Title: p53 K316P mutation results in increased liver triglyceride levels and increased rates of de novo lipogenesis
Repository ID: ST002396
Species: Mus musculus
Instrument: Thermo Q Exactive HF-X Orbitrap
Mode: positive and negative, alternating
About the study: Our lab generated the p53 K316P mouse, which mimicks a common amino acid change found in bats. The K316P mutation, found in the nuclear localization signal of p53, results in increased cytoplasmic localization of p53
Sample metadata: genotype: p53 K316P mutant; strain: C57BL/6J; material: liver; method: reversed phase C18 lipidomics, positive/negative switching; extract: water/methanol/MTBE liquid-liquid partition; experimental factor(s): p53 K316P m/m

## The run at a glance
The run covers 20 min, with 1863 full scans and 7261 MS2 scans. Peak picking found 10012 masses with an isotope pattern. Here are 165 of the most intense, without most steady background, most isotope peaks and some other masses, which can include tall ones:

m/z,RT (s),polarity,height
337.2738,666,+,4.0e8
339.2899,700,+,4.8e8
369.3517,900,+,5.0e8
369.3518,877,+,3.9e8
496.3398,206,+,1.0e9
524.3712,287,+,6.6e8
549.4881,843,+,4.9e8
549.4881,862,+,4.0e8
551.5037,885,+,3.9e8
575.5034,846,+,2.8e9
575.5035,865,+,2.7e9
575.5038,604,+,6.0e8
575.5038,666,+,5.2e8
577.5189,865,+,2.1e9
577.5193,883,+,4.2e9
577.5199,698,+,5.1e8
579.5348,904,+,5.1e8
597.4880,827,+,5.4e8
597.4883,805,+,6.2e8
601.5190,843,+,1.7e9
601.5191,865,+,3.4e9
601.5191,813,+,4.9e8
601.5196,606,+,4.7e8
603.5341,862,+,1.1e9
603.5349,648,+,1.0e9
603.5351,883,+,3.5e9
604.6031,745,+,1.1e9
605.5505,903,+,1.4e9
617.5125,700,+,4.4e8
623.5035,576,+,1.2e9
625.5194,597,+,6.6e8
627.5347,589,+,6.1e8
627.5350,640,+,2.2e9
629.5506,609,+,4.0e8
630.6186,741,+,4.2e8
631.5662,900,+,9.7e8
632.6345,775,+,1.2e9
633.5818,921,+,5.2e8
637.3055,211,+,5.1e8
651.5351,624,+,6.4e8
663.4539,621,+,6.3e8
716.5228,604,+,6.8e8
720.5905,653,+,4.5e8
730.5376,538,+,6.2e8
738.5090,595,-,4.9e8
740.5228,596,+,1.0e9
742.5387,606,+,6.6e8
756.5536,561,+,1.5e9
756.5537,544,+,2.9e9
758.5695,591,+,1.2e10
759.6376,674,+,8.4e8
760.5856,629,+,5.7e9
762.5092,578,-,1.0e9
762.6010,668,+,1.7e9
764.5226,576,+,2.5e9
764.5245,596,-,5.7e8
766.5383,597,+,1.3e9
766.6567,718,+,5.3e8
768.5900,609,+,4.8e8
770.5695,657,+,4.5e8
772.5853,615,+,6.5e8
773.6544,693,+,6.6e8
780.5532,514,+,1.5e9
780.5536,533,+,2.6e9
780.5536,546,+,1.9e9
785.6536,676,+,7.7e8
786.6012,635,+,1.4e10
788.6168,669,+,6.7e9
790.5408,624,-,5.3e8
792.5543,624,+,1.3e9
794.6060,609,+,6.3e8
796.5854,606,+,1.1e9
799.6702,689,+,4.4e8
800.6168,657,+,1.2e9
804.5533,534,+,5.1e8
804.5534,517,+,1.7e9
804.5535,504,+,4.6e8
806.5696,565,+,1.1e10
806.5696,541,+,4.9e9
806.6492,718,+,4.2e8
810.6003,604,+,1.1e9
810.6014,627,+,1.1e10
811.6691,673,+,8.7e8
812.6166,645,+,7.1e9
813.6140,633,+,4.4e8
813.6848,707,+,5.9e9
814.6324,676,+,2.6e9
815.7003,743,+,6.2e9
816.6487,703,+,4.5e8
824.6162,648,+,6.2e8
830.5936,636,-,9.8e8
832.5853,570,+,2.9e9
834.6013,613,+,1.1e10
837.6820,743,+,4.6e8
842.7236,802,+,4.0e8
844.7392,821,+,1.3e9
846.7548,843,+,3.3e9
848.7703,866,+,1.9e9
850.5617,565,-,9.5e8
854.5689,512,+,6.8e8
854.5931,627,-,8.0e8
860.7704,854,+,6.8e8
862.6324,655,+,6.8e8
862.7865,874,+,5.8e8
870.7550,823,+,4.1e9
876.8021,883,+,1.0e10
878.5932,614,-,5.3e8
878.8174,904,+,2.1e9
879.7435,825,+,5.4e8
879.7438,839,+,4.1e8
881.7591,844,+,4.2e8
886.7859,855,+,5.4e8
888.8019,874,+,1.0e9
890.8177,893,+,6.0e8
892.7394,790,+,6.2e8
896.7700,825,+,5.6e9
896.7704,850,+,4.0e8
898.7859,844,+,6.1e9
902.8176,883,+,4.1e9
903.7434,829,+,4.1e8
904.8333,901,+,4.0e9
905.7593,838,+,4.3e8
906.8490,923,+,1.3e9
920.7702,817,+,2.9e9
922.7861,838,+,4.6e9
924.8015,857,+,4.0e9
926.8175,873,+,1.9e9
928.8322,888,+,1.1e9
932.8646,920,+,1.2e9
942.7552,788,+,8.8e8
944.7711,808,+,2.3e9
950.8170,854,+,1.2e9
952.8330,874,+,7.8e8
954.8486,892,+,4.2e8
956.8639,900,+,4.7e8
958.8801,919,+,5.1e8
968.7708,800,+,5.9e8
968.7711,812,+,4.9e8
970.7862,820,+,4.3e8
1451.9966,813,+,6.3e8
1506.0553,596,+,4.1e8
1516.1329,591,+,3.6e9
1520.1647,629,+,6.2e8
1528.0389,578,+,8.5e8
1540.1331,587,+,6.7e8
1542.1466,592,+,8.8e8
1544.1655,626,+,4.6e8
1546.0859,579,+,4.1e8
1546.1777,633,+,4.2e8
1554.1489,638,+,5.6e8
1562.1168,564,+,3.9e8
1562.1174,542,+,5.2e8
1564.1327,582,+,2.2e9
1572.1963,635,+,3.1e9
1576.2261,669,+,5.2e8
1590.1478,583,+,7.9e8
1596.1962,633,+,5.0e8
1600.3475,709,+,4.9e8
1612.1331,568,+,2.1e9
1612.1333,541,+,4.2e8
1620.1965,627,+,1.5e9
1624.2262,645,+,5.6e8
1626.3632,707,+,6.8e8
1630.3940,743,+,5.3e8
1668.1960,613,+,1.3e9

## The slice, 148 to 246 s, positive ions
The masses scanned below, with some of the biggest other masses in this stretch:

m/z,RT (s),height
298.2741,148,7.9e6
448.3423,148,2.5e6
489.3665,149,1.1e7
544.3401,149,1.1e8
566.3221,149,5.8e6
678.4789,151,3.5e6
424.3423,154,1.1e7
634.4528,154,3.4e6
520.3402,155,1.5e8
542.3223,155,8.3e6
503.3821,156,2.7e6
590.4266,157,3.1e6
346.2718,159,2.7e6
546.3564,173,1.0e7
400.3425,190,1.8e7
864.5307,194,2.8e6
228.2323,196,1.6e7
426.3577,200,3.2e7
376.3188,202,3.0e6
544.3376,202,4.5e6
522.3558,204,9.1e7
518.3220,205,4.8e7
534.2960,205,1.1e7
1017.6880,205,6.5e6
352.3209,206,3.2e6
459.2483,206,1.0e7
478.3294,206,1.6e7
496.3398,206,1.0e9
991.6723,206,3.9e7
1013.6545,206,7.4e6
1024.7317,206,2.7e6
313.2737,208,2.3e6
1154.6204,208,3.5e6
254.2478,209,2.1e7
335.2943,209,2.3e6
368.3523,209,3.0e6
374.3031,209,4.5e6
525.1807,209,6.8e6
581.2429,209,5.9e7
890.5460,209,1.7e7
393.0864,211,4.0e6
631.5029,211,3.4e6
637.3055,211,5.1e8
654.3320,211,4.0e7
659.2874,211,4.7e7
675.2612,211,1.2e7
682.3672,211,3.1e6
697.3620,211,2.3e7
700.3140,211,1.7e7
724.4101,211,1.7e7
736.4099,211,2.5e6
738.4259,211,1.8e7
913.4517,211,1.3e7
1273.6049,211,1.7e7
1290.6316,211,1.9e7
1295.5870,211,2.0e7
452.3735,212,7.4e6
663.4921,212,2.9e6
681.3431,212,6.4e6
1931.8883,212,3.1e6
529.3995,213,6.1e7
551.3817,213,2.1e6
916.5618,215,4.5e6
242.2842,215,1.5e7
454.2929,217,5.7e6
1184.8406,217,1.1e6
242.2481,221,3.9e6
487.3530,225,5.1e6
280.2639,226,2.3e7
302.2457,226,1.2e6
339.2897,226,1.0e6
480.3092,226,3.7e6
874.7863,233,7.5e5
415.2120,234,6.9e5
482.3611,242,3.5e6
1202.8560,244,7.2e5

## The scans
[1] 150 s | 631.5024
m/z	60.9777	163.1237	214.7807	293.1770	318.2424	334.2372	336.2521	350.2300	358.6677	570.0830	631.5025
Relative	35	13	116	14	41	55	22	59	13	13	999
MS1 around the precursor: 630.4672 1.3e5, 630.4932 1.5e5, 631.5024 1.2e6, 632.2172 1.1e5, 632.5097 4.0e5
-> Best ion formula, uncertain: C36H68N2NaO5+. This scan alone may not settle the call.
Assigned peaks:
631.5025 = precursor
350.2300 = C18H33NNaO4+
336.2521 = C18H35NNaO3+
334.2372 = C18H33NNaO3+
318.2424 = C18H33NNaO2+
293.1770 = C17H25O4+
163.1237 = C10H15N2+

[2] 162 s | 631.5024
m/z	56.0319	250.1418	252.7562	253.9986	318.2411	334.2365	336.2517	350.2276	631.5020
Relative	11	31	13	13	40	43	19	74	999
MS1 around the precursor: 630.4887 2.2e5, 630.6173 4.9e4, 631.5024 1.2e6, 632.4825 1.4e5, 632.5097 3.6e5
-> Best ion formula, uncertain: C36H68N2NaO5+.
Assigned peaks:
631.5020 = precursor
336.2517 = C18H35NNaO3+
334.2365 = C18H33NNaO3+
318.2411 = C18H33NNaO2+
250.1418 = C12H21NNaO3+

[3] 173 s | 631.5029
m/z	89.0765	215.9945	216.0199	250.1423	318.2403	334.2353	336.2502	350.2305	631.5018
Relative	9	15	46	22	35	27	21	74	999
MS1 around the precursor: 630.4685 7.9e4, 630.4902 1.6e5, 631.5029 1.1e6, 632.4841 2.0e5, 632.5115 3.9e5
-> Best ion formula, uncertain: C36H68N2NaO5+.
Assigned peaks:
631.5018 = precursor
350.2305 = C18H33NNaO4+
334.2353 = C18H33NNaO3+
318.2403 = C18H33NNaO2+
250.1423 = C12H21NNaO3+

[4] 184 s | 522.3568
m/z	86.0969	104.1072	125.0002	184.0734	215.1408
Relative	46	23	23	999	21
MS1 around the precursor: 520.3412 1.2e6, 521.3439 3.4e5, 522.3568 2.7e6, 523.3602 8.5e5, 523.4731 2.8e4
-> Lipid: LPC 18:1 (C26H52NO7P, [M+H]+).
Assigned peaks:
184.0734 = C5H15NO4P+
86.0969 = C5H12N+

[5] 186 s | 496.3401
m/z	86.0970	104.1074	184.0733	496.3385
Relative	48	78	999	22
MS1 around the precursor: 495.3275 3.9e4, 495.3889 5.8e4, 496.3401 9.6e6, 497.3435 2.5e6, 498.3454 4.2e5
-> [M+H]+ of LPC 16:0, C24H50NO7P (rule-based lipid annotation). Branching and the place of the chain on the backbone are not determined.
Assigned peaks:
496.3385 = precursor
184.0733 = C5H15NO4P+
104.1074 = C5H14NO+
86.0970 = C5H12N+

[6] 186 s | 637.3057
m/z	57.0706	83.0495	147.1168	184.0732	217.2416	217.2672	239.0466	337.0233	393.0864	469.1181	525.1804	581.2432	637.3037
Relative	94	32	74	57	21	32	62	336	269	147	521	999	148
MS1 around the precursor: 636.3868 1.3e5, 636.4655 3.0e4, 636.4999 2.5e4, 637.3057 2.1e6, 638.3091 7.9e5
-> [M+H]+ of C33H50O8P2; best candidate, uncertain: CC(C)(C)c1ccc(OP2(=O)OCC3(CO2)COP(=O)(Oc2ccc(C(C)(C)C)cc2C(C)(C)C)OC3)c(C(C)(C)C)c1. Class: Organic phosphoric acids and derivatives.
Possible structures for C33H50O8P2 [M+H]+ (probability):
0.65 CC(C)(C)c1ccc(OP2(=O)OCC3(CO2)COP(=O)(Oc2ccc(C(C)(C)C)cc2C(C)(C)C)OC3)c(C(C)(C)C)c1
0.35 not listed
Assigned peaks:
637.3037 = precursor
581.2432 = C29H43O8P2+ (C4H8 lost)
525.1804 = C25H35O8P2+ (C8H16 lost)
469.1181 = C21H27O8P2+ (C12H24 lost)
393.0864 = C15H23O8P2+
239.0466 = C11H12O4P+
147.1168 = C11H15+
57.0706 = C4H9+

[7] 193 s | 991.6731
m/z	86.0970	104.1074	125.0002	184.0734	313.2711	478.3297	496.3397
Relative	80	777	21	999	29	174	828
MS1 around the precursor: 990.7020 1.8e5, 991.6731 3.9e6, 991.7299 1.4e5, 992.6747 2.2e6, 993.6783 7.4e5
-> Comes out with scan 5, and the two masses fit one molecule, C24H50NO7P, as [M+H]+ there and [2M+H]+ here. The ion is then C48H101N2O14P2+.
Assigned peaks:
478.3297 = C24H49NO6P+
184.0734 = C5H15NO4P+
104.1074 = C5H14NO+
86.0970 = C5H12N+

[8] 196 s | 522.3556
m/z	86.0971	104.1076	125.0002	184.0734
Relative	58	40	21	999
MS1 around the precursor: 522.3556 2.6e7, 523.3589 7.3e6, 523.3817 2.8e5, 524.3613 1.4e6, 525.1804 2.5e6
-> LPC 18:1, C26H52NO7P, [M+H]+; lysophosphatidylcholine by its class-specific fragments. Double-bond position and branching are not determined.
Assigned peaks:
184.0734 = C5H15NO4P+
86.0971 = C5H12N+

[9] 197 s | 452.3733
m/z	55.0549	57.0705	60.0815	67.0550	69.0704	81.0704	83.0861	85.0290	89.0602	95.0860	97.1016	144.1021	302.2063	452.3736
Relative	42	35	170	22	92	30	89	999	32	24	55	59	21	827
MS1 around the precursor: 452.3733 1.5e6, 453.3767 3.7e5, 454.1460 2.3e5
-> Ion formula C27H50NO4+; adduct and structure open. Class: Fatty Acyls.
Assigned peaks:
452.3736 = precursor
144.1021 = C7H14NO2+
97.1016 = C7H13+
85.0290 = C4H5O2+
83.0861 = C6H11+
69.0704 = C5H9+
60.0815 = C3H10N+
55.0549 = C4H7+

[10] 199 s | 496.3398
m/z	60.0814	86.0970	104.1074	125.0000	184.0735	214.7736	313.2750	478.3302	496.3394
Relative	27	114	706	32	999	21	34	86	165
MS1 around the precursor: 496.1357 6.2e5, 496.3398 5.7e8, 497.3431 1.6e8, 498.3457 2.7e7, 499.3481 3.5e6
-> [M+H]+ of LPC 16:0, C24H50NO7P (rule-based lipid annotation).
Assigned peaks:
496.3394 = precursor
478.3302 = C24H49NO6P+ (H2O lost)
184.0735 = C5H15NO4P+
104.1074 = C5H14NO+
86.0970 = C5H12N+

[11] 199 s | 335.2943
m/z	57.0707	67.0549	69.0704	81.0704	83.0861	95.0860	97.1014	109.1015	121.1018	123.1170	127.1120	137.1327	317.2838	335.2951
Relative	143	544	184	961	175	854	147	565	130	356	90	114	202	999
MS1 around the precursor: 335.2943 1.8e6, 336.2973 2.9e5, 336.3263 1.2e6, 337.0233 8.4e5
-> Ion formula C22H39O2+; adduct and structure open.
Assigned peaks:
335.2951 = precursor
317.2838 = C22H37O+ (H2O lost)
137.1327 = C10H17+ (C12H22O2 lost)
127.1120 = C8H15O+
123.1170 = C9H15+
121.1018 = C9H13+
109.1015 = C8H13+
97.1014 = C7H13+
95.0860 = C7H11+
83.0861 = C6H11+
81.0704 = C6H9+
69.0704 = C5H9+
67.0549 = C5H7+
57.0707 = C4H9+

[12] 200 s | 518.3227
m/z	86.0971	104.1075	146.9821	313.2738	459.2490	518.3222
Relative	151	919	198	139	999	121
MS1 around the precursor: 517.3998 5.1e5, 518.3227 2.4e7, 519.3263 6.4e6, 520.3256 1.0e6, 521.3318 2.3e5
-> This mass peaks at the same time as that of scan 5, and together they fit one molecule, C24H50NO7P, as [M+H]+ there and [M+Na]+ here. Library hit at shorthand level: LPC 16:0 | C24H50NO7P | [M+Na]+. The spectrum gives chain length, not branching or attachment site.
Assigned peaks:
518.3222 = precursor
459.2490 = C21H41NaO7P+ (C3H9N lost)
313.2738 = C19H37O3+
146.9821 = C2H5NaO4P+
104.1075 = C5H14NO+
86.0971 = C5H12N+

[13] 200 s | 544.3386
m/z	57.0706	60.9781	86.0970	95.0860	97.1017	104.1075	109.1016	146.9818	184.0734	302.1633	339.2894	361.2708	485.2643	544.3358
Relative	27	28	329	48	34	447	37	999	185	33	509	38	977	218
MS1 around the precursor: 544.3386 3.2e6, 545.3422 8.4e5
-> This mass peaks at the same time as that of scan 4, and the two masses fit one molecule, C26H52NO7P, as [M+H]+ there and [M+Na]+ here. The ion is then C26H52NNaO7P+.
Assigned peaks:
544.3358 = precursor
485.2643 = C23H43NaO7P+ (C3H9N lost)
146.9818 = C2H5NaO4P+
104.1075 = C5H14NO+
95.0860 = C7H11+
86.0970 = C5H12N+

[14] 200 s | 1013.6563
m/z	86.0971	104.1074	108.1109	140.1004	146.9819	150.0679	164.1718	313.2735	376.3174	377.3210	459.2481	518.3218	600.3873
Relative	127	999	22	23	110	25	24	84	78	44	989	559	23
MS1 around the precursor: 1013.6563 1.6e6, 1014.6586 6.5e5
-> This mass peaks at the same time as that of scan 5, and the two masses fit one molecule, C24H50NO7P, as [M+H]+ there and [2M+Na]+ here. The ion is then C48H100N2NaO14P2+.
Assigned peaks:
313.2735 = C19H37O3+
146.9819 = C2H5NaO4P+
104.1074 = C5H14NO+
86.0971 = C5H12N+

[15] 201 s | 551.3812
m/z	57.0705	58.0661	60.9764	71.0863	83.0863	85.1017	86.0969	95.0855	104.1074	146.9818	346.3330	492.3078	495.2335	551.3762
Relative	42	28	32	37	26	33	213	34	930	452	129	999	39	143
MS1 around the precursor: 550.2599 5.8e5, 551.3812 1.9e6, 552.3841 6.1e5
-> Losses from the precursor: C3H9N to 492.3078. By mass alone: 104.1074 C5H14NO+, 86.0969 C5H12N+.

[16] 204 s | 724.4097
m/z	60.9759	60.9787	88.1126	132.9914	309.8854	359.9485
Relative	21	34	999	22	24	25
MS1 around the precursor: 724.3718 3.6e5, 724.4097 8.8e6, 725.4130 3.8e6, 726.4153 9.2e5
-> Ranked ion formulas (unconfirmed): C34H62NO15+ 0.11. By mass alone: 88.1126 C5H14N+.

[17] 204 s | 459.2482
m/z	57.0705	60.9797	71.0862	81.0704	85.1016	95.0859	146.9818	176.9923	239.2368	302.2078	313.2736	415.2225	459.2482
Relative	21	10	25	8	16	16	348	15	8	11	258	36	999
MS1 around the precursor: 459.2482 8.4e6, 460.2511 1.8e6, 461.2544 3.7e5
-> Best ion formula, uncertain: C21H41NaO7P+. Class: Glycerophospholipids.
Possible structures for C21H41O7P [M+Na]+ (probability):
0.12 CCCCCCCCCCCCCCCC(=O)OCC(O)COP1(=O)OCCO1 (in silico)
0.88 not listed
Assigned peaks:
459.2482 = precursor
415.2225 = C19H37NaO6P+ (C2H4O lost)
313.2736 = C19H37O3+ (C2H4NaO4P lost)
176.9923 = C3H7NaO5P+
146.9818 = C2H5NaO4P+
95.0859 = C7H11+
85.1016 = C6H13+
71.0862 = C5H11+
57.0705 = C4H9+

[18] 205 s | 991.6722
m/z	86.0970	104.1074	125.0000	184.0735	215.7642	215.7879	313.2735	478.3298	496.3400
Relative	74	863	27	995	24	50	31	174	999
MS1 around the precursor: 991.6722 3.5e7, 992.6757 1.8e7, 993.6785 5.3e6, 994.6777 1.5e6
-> This mass peaks at the same time as that of scan 5, and the two masses fit one molecule, C24H50NO7P, as [M+H]+ there and [2M+H]+ here. So this ion is probably C48H101N2O14P2+.
Assigned peaks:
478.3298 = C24H49NO6P+
184.0735 = C5H15NO4P+
104.1074 = C5H14NO+
86.0970 = C5H12N+

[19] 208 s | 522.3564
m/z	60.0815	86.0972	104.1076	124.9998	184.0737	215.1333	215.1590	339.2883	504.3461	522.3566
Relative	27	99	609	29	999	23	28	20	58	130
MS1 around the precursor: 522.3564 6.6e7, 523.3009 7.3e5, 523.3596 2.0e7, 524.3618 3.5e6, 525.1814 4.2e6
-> LPC 18:1, C26H52NO7P, [M+H]+; lysophosphatidylcholine by its class-specific fragments. Double-bond position and branching are not determined.
Assigned peaks:
522.3566 = precursor
504.3461 = C26H51NO6P+ (H2O lost)
184.0737 = C5H15NO4P+
104.1076 = C5H14NO+
86.0972 = C5H12N+

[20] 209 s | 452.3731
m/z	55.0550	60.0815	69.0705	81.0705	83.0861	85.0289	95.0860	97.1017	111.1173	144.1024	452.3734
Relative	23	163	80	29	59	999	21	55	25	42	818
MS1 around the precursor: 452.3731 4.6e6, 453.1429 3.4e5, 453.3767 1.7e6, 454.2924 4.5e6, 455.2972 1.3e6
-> Ion formula C27H50NO4+; adduct and structure open. Class: Fatty Acyls.
Assigned peaks:
452.3734 = precursor
144.1024 = C7H14NO2+
97.1017 = C7H13+
85.0289 = C4H5O2+
83.0861 = C6H11+
69.0705 = C5H9+
60.0815 = C3H10N+

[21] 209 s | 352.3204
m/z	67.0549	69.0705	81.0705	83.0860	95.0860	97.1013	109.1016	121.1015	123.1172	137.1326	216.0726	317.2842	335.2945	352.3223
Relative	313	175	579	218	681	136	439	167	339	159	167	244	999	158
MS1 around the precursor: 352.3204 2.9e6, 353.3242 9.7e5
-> Tentatively the lipid FA 22:3 (C22H38O2, [M+NH4]+).
Assigned peaks:
352.3223 = precursor
335.2945 = C22H39O2+ (NH3 lost)
317.2842 = C22H37O+ (H2O + NH3 lost)
137.1326 = C10H17+
123.1172 = C9H15+
121.1015 = C9H13+
109.1016 = C8H13+
97.1013 = C7H13+
95.0860 = C7H11+
83.0860 = C6H11+
81.0705 = C6H9+
69.0705 = C5H9+
67.0549 = C5H7+

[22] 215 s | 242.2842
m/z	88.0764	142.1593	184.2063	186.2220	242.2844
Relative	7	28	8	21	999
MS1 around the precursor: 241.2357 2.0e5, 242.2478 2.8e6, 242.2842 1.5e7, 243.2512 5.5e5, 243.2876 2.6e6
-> Ion formula C16H36N+; adduct and structure open. Class: Organonitrogen compounds.
Assigned peaks:
242.2844 = precursor
186.2220 = C12H28N+ (C4H8 lost)
184.2063 = C12H26N+ (C4H10 lost)
142.1593 = C9H20N+ (C7H16 lost)

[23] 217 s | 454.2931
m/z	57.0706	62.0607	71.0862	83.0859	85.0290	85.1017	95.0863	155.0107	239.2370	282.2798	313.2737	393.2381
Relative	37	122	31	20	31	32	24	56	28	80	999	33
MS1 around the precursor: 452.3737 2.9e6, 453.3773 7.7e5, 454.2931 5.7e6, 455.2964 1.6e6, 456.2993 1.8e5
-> Level 3: LPE 16:0 | C21H44NO7P | [M+H]+.
Assigned peaks:
313.2737 = C19H37O3+ (C2H8NO4P lost)
282.2798 = C18H36NO+ (C3H9O6P lost)
155.0107 = C3H8O5P+
62.0607 = C2H8NO+

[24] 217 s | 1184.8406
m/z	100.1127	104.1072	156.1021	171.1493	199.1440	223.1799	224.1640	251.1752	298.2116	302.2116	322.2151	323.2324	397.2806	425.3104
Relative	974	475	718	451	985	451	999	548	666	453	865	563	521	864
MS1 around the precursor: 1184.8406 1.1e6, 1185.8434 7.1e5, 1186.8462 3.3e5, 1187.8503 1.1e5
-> Ion formula C62H110N11O11+; adduct and structure open.
Assigned peaks:
323.2324 = C14H27N8O+
302.2116 = C19H28NO2+
298.2116 = C11H24N9O+
224.1640 = C11H20N4O+•
223.1799 = C11H21N5+•
199.1440 = C10H19N2O2+
171.1493 = C9H19N2O+
156.1021 = C8H14NO2+
104.1072 = C5H14NO+
100.1127 = C6H14N+

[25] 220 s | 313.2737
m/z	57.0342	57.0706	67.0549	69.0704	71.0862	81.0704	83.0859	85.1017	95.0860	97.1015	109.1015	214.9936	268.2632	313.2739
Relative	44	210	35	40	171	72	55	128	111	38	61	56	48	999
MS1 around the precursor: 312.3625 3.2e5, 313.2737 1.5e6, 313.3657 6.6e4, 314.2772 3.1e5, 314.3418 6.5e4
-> This mass peaks at the same time as that of scan 17, whose fragments include this mass, so it may be a piece broken off in the ion source. Without that clue: Ion formula C19H37O3+; adduct and structure open. Class: Glycerolipids. May be an in-source fragment.
Assigned peaks:
313.2739 = precursor
109.1015 = C8H13+
97.1015 = C7H13+
95.0860 = C7H11+
85.1017 = C6H13+
83.0859 = C6H11+
81.0704 = C6H9+
71.0862 = C5H11+
69.0704 = C5H9+
67.0549 = C5H7+
57.0706 = C4H9+
57.0342 = C3H5O+

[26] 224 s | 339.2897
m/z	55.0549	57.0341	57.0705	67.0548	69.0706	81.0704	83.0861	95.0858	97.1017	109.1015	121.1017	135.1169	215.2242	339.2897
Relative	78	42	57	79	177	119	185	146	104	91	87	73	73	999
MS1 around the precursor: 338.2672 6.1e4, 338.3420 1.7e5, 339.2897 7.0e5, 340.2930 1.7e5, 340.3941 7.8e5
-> C21H39O3+; most likely C21H40O4 as [M+H-H2O]+. No structure assigned. Class: Glycerolipids.
Assigned peaks:
339.2897 = precursor
135.1169 = C10H15+
121.1017 = C9H13+
109.1015 = C8H13+
97.1017 = C7H13+
95.0858 = C7H11+
83.0861 = C6H11+
81.0704 = C6H9+
69.0706 = C5H9+
67.0548 = C5H7+
57.0705 = C4H9+
57.0341 = C3H5O+
55.0549 = C4H7+

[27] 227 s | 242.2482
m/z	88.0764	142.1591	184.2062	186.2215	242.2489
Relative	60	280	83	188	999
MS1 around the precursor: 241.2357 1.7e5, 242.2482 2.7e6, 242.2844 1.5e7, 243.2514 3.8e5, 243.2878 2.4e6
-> C15H32NO+; most likely C15H31NO as [M+H]+. No structure assigned. The spectrum may be mixed.
Assigned peaks:
242.2489 = precursor
186.2215 = C12H28N+ (C3H4O lost)
184.2062 = C12H26N+ (C3H6O lost)
142.1591 = C9H20N+ (C6H12O lost)
88.0764 = C4H10NO+ (C11H22 lost)

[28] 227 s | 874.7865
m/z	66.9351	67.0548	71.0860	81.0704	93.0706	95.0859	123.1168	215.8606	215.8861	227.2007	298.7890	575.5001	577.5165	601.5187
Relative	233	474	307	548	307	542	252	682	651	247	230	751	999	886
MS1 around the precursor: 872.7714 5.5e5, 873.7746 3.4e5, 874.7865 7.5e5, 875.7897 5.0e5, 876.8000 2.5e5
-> Ion formula C55H104NO6+; adduct and structure open. Class: Glycerolipids.
Assigned peaks:
601.5187 = C39H69O4+
227.2007 = C14H27O2+
123.1168 = C9H15+
95.0859 = C7H11+
93.0706 = C7H9+
81.0704 = C6H9+
71.0860 = C5H11+
67.0548 = C5H7+

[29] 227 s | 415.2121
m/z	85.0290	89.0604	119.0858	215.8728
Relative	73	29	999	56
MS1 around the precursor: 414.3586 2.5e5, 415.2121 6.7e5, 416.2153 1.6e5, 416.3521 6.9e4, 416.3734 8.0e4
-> Best ion formula, uncertain: C24H31O6+.
Possible structures for C24H30O6 [M+H]+ (probability):
0.16 Dimethyldibenzylidene sorbitol, Cc1ccc(C2OC3COC(c4ccc(C)c(C)c4)OC3C(C(O)CO)O2)cc1C
0.03 CCc1ccc(C2OC3COC(c4ccc(CC)cc4)OC3C(C(O)CO)O2)cc1
0.81 not listed
Assigned peaks:
119.0858 = C9H11+
85.0290 = C4H5O2+

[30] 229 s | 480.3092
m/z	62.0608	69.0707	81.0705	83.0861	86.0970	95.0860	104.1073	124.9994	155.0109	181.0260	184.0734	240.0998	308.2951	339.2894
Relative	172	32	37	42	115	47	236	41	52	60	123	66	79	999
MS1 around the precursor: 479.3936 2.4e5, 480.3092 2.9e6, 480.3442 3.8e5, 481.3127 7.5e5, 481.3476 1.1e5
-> Ion formula C23H47NO7P+; adduct and structure open.
Assigned peaks:
339.2894 = C21H39O3+ (C2H8NO4P lost)
308.2951 = C20H38NO+ (C3H9O6P lost)
240.0998 = C8H19NO5P+
184.0734 = C5H15NO4P+
181.0260 = C5H10O5P+
155.0109 = C3H8O5P+
124.9994 = C2H6O4P+
104.1073 = C5H14NO+
95.0860 = C7H11+
86.0970 = C5H12N+
83.0861 = C6H11+
62.0608 = C2H8NO+

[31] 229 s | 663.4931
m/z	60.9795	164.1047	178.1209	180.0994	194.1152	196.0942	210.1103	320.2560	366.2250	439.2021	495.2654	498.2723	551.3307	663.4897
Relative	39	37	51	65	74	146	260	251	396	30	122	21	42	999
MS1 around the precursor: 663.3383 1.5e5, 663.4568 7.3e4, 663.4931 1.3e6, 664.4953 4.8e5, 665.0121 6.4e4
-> Ranked ion formulas (unconfirmed): C36H68N2NaO7+ 0.60. The first would be C36H68N2O7 as [M+Na]+. Assuming C36H68N2NaO7+: fragments: 366.2250 C18H33NNaO5+, 320.2560 C18H35NNaO2+, 210.1103 C9H17NNaO3+, 196.0942 C8H15NNaO3+, 194.1152 C9H17NNaO2+, 180.0994 C8H15NNaO2+, 178.1209 C9H17NNaO+, 164.1047 C8H15NNaO+.

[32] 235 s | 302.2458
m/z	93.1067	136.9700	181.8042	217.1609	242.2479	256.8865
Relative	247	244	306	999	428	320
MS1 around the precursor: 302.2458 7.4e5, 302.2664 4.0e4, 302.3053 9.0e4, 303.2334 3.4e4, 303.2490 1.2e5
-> Ion formula C18H33NNaO+; adduct and structure open. This ion alone may not settle the call.

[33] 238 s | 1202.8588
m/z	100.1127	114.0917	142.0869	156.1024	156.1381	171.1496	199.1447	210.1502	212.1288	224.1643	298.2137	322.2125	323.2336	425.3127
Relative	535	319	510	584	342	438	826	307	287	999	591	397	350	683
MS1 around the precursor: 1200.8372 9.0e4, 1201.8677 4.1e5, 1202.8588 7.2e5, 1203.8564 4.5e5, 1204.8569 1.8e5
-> By mass alone: 171.1496 C9H19N2O+, 156.1024 C8H14NO2+, 142.0869 C7H12NO2+, 114.0917 C6H12NO+, 100.1127 C6H14N+.

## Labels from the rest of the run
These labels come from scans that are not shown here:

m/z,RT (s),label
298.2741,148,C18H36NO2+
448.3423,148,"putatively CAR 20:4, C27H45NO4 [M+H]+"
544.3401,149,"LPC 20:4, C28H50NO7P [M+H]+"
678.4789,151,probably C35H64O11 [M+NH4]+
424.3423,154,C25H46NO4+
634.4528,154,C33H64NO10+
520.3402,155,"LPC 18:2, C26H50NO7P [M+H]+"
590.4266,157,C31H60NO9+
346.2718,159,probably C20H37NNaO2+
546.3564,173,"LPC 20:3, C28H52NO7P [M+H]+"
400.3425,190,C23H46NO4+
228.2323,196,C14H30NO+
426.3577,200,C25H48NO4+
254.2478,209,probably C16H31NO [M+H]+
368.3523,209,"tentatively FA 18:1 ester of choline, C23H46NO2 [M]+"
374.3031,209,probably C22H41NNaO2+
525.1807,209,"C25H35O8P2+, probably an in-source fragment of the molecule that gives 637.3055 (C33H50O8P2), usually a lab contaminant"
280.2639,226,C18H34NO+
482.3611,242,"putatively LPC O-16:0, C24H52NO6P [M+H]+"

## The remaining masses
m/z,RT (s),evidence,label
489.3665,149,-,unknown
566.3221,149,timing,probably [M+Na]+ of the molecule that gives 544.3401 (LPC 20:4)
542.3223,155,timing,probably [M+Na]+ of the molecule that gives 520.3402 (LPC 18:2)
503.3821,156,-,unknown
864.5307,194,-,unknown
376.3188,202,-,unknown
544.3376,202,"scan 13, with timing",probably [M+Na]+ of the molecule that gives 522.3558 (LPC 18:1)
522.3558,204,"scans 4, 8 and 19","LPC 18:1, C26H52NO7P [M+H]+"
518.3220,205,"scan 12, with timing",probably [M+Na]+ of the molecule that gives 496.3398 (LPC 16:0)
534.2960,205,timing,probably [M+K]+ of the molecule that gives 496.3398 (LPC 16:0)
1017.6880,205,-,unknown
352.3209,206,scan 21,"tentatively FA 22:3, C22H38O2 [M+NH4]+"
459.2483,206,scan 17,tentatively C21H41NaO7P+
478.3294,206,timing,probably [M+H-H2O]+ of the molecule that gives 496.3398 (LPC 16:0)
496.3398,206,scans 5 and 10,"LPC 16:0, C24H50NO7P [M+H]+"
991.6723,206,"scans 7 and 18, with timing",probably [2M+H]+ of the molecule that gives 496.3398 (LPC 16:0)
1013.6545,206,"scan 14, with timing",probably [2M+Na]+ of the molecule that gives 496.3398 (LPC 16:0)
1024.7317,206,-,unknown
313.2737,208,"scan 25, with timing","C19H37O3+, probably an in-source fragment of the molecule that gives 459.2483 (tentatively C21H41NaO7P+)"
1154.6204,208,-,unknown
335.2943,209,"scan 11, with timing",probably [M+H]+ of the molecule that gives 352.3209 (tentatively FA 22:3)
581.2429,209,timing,"probably an in-source fragment of the molecule that gives 637.3055 (C33H50O8P2), usually a lab contaminant"
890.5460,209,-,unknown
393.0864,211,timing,"probably an in-source fragment of the molecule that gives 637.3055 (C33H50O8P2), usually a lab contaminant"
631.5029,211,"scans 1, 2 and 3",tentatively C36H68N2NaO5+
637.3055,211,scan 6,"tentatively CC(C)(C)c1ccc(OP2(=O)OCC3(CO2)COP(=O)(Oc2ccc(C(C)(C)C)cc2C(C)(C)C)OC3)c(C(C)(C)C)c1, C33H50O8P2 [M+H]+, usually a lab contaminant"
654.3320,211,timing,"probably [M+NH4]+ of the molecule that gives 637.3055 (C33H50O8P2), usually a lab contaminant"
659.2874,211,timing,"probably [M+Na]+ of the molecule that gives 637.3055 (C33H50O8P2), usually a lab contaminant"
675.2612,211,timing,"probably [M+K]+ of the molecule that gives 637.3055 (C33H50O8P2), usually a lab contaminant"
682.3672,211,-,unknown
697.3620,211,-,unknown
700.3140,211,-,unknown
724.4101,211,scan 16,unknown
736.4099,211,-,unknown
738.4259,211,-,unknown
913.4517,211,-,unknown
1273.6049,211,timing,"probably [2M+H]+ of the molecule that gives 637.3055 (C33H50O8P2), usually a lab contaminant"
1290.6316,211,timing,"probably [2M+NH4]+ of the molecule that gives 637.3055 (C33H50O8P2), usually a lab contaminant"
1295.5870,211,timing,"probably [2M+Na]+ of the molecule that gives 637.3055 (C33H50O8P2), usually a lab contaminant"
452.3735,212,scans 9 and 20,C27H50NO4+
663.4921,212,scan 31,unknown
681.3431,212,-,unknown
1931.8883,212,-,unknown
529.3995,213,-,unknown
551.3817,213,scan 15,unknown
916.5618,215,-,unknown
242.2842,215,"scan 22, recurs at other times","C16H36N+ (perhaps background, or a peak's tail)"
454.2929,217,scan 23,"LPE 16:0, C21H44NO7P [M+H]+"
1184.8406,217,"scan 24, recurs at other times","C62H110N11O11+ (perhaps background, or a peak's tail)"
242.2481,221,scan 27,probably C15H31NO [M+H]+ (the spectrum may be mixed)
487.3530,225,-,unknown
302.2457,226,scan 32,probably C18H33NNaO+
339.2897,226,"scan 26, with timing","C21H39O3+, probably an in-source fragment of the molecule that gives 480.3092 (C23H47NO7P+)"
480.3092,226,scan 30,C23H47NO7P+
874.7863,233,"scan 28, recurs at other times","C55H104NO6+ (perhaps background, or a peak's tail)"
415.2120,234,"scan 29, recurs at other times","tentatively C24H31O6+ (perhaps background, or a peak's tail)"
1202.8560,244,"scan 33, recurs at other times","unknown (perhaps background, or a peak's tail)"

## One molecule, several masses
- At 149 s, 2 masses probably come from one molecule, LPC 20:4 (C28H50NO7P): 544.3401 [M+H]+ and 566.3221 [M+Na]+.
- At 155 s, 2 masses probably come from one molecule, LPC 18:2 (C26H50NO7P): 520.3402 [M+H]+ and 542.3223 [M+Na]+.
- At 204 s, 2 masses probably come from one molecule, LPC 18:1 (C26H52NO7P): 522.3558 [M+H]+ and 544.3376 [M+Na]+.
- At 206 s, 6 masses probably come from one molecule, LPC 16:0 (C24H50NO7P): 496.3398 [M+H]+, 518.3220 [M+Na]+, 534.2960 [M+K]+, 478.3294 [M+H-H2O]+, 991.6723 [2M+H]+ and 1013.6545 [2M+Na]+.
- At 206 s, 2 masses probably come from one molecule, tentatively FA 22:3 (C22H38O2): 352.3209 [M+NH4]+ and 335.2943 [M+H]+.
- At 211 s, 10 masses probably come from one molecule, tentatively CC(C)(C)c1ccc(OP2(=O)OCC3(CO2)COP(=O)(Oc2ccc(C(C)(C)C)cc2C(C)(C)C)OC3)c(C(C)(C)C)c1 (C33H50O8P2), usually a lab contaminant: 637.3055 [M+H]+, 659.2874 [M+Na]+, 654.3320 [M+NH4]+, 675.2612 [M+K]+, 1273.6049 [2M+H]+, 1295.5870 [2M+Na]+, 1290.6316 [2M+NH4]+, 393.0864 fragment, 525.1807 fragment and 581.2429 fragment.